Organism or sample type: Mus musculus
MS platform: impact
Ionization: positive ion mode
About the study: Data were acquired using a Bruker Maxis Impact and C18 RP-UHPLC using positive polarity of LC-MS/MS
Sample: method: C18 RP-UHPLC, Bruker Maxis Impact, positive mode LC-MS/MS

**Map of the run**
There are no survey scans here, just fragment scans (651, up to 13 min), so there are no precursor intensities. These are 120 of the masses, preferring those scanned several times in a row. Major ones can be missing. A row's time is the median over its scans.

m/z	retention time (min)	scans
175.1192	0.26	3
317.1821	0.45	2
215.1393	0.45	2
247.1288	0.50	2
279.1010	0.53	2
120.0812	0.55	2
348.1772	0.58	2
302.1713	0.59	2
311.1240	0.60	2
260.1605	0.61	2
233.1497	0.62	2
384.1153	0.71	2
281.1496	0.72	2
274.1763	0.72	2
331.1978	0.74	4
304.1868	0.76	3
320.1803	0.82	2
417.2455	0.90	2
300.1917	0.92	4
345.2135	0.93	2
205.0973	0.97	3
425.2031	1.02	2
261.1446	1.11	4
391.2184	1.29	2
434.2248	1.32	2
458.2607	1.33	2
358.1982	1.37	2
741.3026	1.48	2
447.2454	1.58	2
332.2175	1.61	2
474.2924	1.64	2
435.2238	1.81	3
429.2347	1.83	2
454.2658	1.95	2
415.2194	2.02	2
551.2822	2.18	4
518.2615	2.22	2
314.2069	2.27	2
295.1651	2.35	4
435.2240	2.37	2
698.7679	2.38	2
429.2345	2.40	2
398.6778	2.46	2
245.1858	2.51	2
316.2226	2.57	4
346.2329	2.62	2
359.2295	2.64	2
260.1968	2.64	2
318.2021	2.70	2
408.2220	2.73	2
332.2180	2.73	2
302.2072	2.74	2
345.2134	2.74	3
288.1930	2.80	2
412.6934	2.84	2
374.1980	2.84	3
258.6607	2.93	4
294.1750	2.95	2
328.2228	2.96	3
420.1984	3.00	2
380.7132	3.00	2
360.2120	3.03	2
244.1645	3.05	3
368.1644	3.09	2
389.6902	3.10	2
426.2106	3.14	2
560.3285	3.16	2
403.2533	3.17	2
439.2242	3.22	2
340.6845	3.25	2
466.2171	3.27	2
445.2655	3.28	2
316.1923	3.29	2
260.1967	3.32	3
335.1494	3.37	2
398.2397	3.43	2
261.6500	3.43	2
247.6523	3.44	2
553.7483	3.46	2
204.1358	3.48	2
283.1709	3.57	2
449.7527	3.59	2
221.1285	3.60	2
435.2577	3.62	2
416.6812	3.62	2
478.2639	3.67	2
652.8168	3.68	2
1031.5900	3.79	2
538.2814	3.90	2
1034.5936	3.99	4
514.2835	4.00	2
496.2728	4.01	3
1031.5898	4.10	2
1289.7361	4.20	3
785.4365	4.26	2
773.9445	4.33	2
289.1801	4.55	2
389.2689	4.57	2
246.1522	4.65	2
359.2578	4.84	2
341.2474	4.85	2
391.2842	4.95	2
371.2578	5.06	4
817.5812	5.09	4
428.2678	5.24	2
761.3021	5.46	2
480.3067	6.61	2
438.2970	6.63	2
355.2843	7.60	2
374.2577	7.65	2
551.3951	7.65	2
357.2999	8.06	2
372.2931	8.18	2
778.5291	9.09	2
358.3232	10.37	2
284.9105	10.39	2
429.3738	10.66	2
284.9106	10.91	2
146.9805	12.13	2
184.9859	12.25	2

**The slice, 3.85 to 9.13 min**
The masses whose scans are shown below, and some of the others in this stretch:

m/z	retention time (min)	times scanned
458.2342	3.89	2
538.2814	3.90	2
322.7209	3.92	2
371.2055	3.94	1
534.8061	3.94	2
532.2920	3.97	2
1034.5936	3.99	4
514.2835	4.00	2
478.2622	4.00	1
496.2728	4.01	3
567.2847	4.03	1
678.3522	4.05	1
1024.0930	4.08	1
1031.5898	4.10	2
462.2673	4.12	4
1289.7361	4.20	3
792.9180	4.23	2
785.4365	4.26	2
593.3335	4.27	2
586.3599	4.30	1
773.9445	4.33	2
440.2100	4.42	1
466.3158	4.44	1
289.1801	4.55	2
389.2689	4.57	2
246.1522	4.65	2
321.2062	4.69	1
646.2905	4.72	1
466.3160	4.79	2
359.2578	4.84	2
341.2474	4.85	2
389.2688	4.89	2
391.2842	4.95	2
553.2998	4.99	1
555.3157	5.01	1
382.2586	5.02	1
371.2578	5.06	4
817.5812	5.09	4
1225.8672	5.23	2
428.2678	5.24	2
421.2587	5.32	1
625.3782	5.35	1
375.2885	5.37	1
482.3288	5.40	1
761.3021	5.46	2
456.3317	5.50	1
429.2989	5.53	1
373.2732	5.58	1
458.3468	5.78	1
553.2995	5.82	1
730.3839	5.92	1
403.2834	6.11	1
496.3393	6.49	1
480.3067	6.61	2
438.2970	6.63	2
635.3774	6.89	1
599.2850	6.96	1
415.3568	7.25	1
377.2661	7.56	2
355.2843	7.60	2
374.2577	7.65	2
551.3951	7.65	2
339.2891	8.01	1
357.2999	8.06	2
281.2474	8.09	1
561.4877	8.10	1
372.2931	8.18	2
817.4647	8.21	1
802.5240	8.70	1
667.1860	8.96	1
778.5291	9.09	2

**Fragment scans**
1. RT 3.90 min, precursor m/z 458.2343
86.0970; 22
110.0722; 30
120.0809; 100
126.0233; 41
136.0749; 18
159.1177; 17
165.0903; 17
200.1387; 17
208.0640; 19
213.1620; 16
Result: Small ions: 159.1177 C12H15+, 86.0970 C5H12N+. No formula scored well. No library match.

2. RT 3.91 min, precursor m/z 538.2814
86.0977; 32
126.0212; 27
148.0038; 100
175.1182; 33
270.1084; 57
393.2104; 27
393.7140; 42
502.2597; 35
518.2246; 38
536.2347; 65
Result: Mass differences fit 2 H2O to 502.2597. Peaks explained: 393.2104 C22H33O4S+, 126.0212 C2H8NO3S+. Likely formula C26H45NO7S ([M+Na]+, ion C26H45NNaO7S+). (p = 0.75) Class: Steroids and steroid derivatives.

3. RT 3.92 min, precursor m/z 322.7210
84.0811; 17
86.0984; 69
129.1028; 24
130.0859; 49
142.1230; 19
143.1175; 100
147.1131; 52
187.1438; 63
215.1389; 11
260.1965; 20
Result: Small ions: 84.0811 C5H10N+. No formula scored well. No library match.

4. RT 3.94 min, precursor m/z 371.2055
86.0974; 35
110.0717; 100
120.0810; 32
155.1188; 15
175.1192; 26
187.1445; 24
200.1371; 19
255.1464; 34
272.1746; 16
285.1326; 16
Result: No formula scored well. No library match.

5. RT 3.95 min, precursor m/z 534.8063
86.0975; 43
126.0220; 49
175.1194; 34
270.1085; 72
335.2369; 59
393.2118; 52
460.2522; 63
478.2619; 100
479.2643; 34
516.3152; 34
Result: No formula scored well. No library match.

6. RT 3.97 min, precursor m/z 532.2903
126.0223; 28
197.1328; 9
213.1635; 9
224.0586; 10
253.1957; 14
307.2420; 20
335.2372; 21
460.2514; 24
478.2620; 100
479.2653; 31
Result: Assigned product ions: 478.2620 C26H40NO5S+, 460.2514 C26H38NO4S+, 335.2372 C24H31O+, 307.2420 C23H31+, 253.1957 C19H25+, 126.0223 C2H8NO3S+. Likely formula C26H45NO8S ([M+H]+, ion C26H46NO8S+). (p = 0.93). Class: Steroids and steroid derivatives.
Chance of each structure for C26H45NO8S [M+H]+:
- CC(CC(O)C(=O)NCCS(=O)(=O)O)C1CCC2C3C(O)CC4CC(O)CCC4(C)C3CC(O)C12C (45%)
- CC(CC(O)C(=O)NCCS(=O)(=O)O)C1CC(O)C2C3C(O)CC4CC(O)CCC4(C)C3CCC12C (7%)
- none of these (48%)

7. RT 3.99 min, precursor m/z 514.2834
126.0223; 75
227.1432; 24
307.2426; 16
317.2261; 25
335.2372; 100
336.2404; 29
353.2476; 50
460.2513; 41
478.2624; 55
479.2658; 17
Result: Elutes with scan 6, and together they fit one molecule, C26H45NO8S, as [M+H]+ there and [M+H-H2O]+ here. The ion is then C26H44NO7S+.

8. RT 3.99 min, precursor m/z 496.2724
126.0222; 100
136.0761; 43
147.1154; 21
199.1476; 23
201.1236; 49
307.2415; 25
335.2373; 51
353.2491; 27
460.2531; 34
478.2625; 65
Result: Appears at about the same time as scan 6, and the two masses fit one molecule, C26H45NO8S, as [M+H]+ there and [M+H-2H2O]+ here. The ion is then C26H42NO6S+.

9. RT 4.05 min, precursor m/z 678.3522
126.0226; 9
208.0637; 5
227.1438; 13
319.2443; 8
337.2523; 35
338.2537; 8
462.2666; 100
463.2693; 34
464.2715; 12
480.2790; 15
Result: Fragments: 337.2523 C24H33O+, 227.1438 C16H19O+, 126.0226 C2H8NO3S+. Likely formula C32H55NO12S ([M+H]+, ion C32H56NO12S+). (p = 0.95). Class: Steroids and steroid derivatives.
Chance of each structure for C32H55NO12S [M+H]+:
- CC(CCC(=O)NCCS(=O)(=O)O)C1CCC2C3C(O)CC4CC(OC5OC(CO)C(O)C(O)C5O)CCC4(C)C3CC(O)C12C (43%)
- none of these (57%)

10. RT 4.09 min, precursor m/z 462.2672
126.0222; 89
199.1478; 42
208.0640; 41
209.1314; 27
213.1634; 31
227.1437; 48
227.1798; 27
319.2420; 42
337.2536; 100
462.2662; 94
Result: Peaks explained: 337.2536 C24H33O+, 227.1437 C16H19O+, 126.0222 C2H8NO3S+. Tentative composition C26H40NO4S+. (p = 0.64)

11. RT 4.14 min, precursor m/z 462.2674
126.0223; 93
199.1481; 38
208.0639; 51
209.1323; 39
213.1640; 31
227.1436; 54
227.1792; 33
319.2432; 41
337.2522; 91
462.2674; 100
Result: Fragment formulas: 337.2522 C24H33O+, 126.0223 C2H8NO3S+. Tentative composition C26H40NO4S+. (p = 0.64)

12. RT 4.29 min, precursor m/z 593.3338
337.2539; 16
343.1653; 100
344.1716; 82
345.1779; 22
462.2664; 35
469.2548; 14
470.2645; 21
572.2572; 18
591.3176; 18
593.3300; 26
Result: Assigned ions: 470.2645 C26H36N3O5+, 343.1653 C19H23N2O4+. Likely formula C33H44N4O6 ([M+H]+, ion C33H45N4O6+). (p = 0.82). Class: Tetrapyrroles and derivatives.
Chance of each structure for C33H44N4O6 [M+H]+:
- CCC1=C(C)C(=O)NC1CC1=NC(=Cc2[nH]c(CC3NC(=O)C(CC)C3C)c(C)c2CCC(=O)O)C(CCC(=O)O)=C1C (in silico) (12%)
- CCC=C(C)C(Cc1[nH]c(C=C2N=C(CC3NC(=O)C(C)=C3CC)C(C)=C2CCC(=O)O)c(CCC(=O)O)c1C)NC=O (4%)
- none of these (84%)

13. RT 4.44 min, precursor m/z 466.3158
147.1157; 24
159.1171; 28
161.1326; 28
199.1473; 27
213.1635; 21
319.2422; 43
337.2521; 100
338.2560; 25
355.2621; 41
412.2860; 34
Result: Fragments: 412.2860 C26H38NO3+, 355.2621 C24H35O2+, 337.2521 C24H33O+, 319.2422 C24H31+. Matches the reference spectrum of glycohyocholic acid. Formula C26H43NO6, ion [M+H]+, structure CC(CCC(=O)NCC(=O)O)C1CCC2C3C(O)C(O)C4CC(O)CCC4(C)C3CCC12C. Compound class: Steroids and steroid derivatives.

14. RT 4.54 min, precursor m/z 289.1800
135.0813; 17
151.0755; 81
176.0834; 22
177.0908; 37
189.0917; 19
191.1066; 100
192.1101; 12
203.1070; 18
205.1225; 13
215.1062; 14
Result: Fragment formulas: 191.1066 C12H15O2+, 151.0755 C9H11O2+. Composition C18H25O3+; not identified further. (p = 1.00)

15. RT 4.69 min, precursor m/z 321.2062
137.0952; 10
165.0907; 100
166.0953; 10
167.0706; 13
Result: Neutral formula C19H28O4 ([M+H]+); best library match 5'-Carboxy-alpha-chromanol, SMILES Cc1c(C)c2c(c(C)c1O)CCC(C)(CCCC(C)C(=O)O)O2. A positional isomer or stereoisomer could give the same spectrum. Compound class: Organoheterocyclic compounds / Benzopyrans.

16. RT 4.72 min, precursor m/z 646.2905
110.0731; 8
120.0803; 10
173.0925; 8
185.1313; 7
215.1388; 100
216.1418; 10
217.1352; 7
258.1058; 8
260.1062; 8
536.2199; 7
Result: Small ions: 173.0925 C7H13N2O3+. No formula scored well. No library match.

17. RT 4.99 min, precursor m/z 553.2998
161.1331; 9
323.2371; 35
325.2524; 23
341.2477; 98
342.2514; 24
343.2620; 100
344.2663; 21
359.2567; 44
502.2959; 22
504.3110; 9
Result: Small ions: 161.1331 C12H17+. No formula scored well. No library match. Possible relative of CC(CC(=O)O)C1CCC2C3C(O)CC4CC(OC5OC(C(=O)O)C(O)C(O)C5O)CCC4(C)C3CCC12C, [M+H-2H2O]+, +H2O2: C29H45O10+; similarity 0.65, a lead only.

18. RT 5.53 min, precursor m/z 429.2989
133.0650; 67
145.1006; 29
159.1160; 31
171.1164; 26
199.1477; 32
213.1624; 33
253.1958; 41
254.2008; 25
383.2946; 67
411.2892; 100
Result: Assigned product ions: 411.2892 C27H39O3+, 133.0650 C9H9O+. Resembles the [M+H-2H2O]+ spectrum of Anhydroscymnol (CC(CCC1OCC1CO)C1CCC2C3C(O)CC4CC(O)CCC4(C)C3CC(O)C12C, m/z 415.3207); the precursor differs by +O -H2. That gives C27H41O4+. Suggests CH2 oxidized to a carbonyl. Treat the relationship as a lead only.

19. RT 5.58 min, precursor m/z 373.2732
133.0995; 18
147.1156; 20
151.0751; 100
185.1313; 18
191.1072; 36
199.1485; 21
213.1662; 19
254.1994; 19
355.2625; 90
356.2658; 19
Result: Peaks explained: 355.2625 C24H35O2+, 151.0751 C9H11O2+. Composition C24H37O3+; not identified further. (p = 1.00) Class: Steroids and steroid derivatives. Possibly formed in the source.

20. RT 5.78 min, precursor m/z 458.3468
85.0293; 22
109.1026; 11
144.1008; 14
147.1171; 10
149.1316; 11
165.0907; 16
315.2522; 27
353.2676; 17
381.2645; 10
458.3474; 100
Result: Fragments: 315.2522 C18H35O4+, 85.0293 C4H5O2+. Fragments are those of a acylcarnitine. Mass fits CAR 18:1;O2, C25H47NO6, as [M+H]+.

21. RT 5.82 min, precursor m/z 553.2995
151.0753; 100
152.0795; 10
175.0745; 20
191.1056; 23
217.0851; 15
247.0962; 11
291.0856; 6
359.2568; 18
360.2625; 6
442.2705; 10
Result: Tentative composition C29H45O10+. This ion alone may not settle the call. (p = 0.59)

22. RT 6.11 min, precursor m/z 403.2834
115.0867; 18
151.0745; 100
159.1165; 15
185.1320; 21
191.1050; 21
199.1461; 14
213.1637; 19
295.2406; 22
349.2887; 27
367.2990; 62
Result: Fragment formulas: 213.1637 C16H21+, 185.1320 C14H17+, 151.0745 C9H11O2+. Tentative composition C25H39O4+.

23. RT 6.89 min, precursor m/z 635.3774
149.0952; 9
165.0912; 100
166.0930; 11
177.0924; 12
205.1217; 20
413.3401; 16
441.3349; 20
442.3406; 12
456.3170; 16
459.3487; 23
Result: No formula scored well. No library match.

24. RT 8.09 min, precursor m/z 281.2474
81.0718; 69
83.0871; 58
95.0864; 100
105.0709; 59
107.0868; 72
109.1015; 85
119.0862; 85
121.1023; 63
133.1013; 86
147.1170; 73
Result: Composition C18H33O2+; not identified further. (p = 0.98) Class: Fatty Acyls. A better scan would help confirm this.

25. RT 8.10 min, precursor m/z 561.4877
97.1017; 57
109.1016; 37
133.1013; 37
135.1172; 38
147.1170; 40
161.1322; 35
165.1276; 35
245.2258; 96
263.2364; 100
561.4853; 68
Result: Composition C36H65O4+; not identified further. (p = 1.00) Class: Fatty Acyls.

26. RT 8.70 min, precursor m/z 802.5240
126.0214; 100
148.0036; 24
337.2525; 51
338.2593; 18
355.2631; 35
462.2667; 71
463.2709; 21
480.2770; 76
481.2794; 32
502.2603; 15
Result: No formula scored well. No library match.

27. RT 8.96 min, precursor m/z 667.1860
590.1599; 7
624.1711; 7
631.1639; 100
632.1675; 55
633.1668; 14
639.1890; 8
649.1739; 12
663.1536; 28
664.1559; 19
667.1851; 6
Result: Assigned ions: 649.1739 C33H23F2N8O5+, 632.1675 C33H23FN7O6+, 631.1639 C33H21F2N8O4+. Best formula C33H24F2N8O6 as [M+H]+; not identified further.

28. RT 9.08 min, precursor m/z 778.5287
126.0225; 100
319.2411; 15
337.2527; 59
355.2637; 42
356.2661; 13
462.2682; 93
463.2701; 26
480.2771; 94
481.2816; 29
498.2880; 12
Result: No formula scored well. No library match. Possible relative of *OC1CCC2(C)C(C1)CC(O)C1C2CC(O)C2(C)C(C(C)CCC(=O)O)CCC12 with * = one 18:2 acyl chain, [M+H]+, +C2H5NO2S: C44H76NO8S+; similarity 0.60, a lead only.

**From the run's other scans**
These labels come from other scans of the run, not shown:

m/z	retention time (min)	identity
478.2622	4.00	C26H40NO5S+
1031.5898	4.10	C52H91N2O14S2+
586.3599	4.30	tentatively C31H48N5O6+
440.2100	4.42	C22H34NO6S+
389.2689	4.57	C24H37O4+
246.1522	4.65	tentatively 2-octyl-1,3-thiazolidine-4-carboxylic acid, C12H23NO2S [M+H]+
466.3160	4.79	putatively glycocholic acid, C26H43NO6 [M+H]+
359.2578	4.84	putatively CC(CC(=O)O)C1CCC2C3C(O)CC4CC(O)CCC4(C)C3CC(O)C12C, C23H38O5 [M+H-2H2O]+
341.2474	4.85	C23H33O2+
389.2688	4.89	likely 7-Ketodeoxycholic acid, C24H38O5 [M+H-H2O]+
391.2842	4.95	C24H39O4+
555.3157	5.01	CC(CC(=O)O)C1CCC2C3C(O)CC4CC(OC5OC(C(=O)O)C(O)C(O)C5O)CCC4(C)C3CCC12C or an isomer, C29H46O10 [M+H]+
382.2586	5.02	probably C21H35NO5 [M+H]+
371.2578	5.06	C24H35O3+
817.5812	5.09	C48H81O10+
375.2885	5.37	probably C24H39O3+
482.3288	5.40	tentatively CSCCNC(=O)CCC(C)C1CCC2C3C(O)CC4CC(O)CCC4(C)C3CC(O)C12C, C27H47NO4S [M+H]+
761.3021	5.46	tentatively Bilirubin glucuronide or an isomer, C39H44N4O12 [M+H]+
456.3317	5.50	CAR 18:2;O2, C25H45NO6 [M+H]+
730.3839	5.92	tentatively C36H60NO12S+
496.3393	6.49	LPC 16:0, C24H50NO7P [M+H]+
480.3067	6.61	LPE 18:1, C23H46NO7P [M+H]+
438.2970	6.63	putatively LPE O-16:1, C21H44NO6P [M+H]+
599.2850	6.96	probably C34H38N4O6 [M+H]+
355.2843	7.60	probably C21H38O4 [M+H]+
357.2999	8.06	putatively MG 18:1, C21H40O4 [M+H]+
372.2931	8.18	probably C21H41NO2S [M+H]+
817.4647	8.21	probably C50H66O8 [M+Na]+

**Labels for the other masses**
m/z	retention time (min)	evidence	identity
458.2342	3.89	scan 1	unknown
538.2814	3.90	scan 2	probably C26H45NO7S [M+Na]+
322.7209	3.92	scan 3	unknown
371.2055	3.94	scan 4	unknown
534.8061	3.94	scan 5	unknown
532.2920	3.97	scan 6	probably C26H45NO8S [M+H]+
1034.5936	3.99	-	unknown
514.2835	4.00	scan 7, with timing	probably [M+H-H2O]+ of the molecule that gives 532.2920 (C26H45NO8S)
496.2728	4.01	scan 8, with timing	probably [M+H-2H2O]+ of the molecule that gives 532.2920 (C26H45NO8S)
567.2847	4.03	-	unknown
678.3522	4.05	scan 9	probably C32H55NO12S [M+H]+
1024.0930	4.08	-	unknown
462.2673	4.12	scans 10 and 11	tentatively C26H40NO4S+
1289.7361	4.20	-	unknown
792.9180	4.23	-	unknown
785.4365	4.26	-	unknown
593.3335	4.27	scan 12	probably C33H44N4O6 [M+H]+
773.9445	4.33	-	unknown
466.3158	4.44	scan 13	putatively glycohyocholic acid, C26H43NO6 [M+H]+
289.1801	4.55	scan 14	C18H25O3+
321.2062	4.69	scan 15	putatively 5'-Carboxy-alpha-chromanol, C19H28O4 [M+H]+
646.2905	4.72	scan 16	unknown
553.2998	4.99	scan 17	unknown
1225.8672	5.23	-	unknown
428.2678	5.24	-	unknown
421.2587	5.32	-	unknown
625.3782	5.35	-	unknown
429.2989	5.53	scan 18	C27H41O4+
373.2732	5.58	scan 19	C24H37O3+
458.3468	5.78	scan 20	CAR 18:1;O2, C25H47NO6 [M+H]+
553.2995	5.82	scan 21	tentatively C29H45O10+
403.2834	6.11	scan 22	tentatively C25H39O4+
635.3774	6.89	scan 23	unknown
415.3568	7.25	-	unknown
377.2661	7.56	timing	probably [M+Na]+ of the molecule that gives 355.2843 (C21H38O4)
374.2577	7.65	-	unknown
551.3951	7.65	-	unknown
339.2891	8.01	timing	probably [M+H-H2O]+ of the molecule that gives 357.2999 (putatively MG 18:1)
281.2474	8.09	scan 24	probably C18H33O2+
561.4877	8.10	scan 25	C36H65O4+
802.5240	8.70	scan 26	unknown
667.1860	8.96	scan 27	probably C33H24F2N8O6 [M+H]+
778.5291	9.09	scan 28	unknown

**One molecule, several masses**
- At 3.97 min, 3 masses probably come from one molecule, C26H45NO8S: 532.2920 [M+H]+, 514.2835 [M+H-H2O]+ and 496.2728 [M+H-2H2O]+.
- At 7.60 min, 2 masses probably come from one molecule, C21H38O4: 355.2843 [M+H]+ and 377.2661 [M+Na]+.
- At 8.06 min, 2 masses probably come from one molecule, putatively MG 18:1 (C21H40O4): 357.2999 [M+H]+ and 339.2891 [M+H-H2O]+.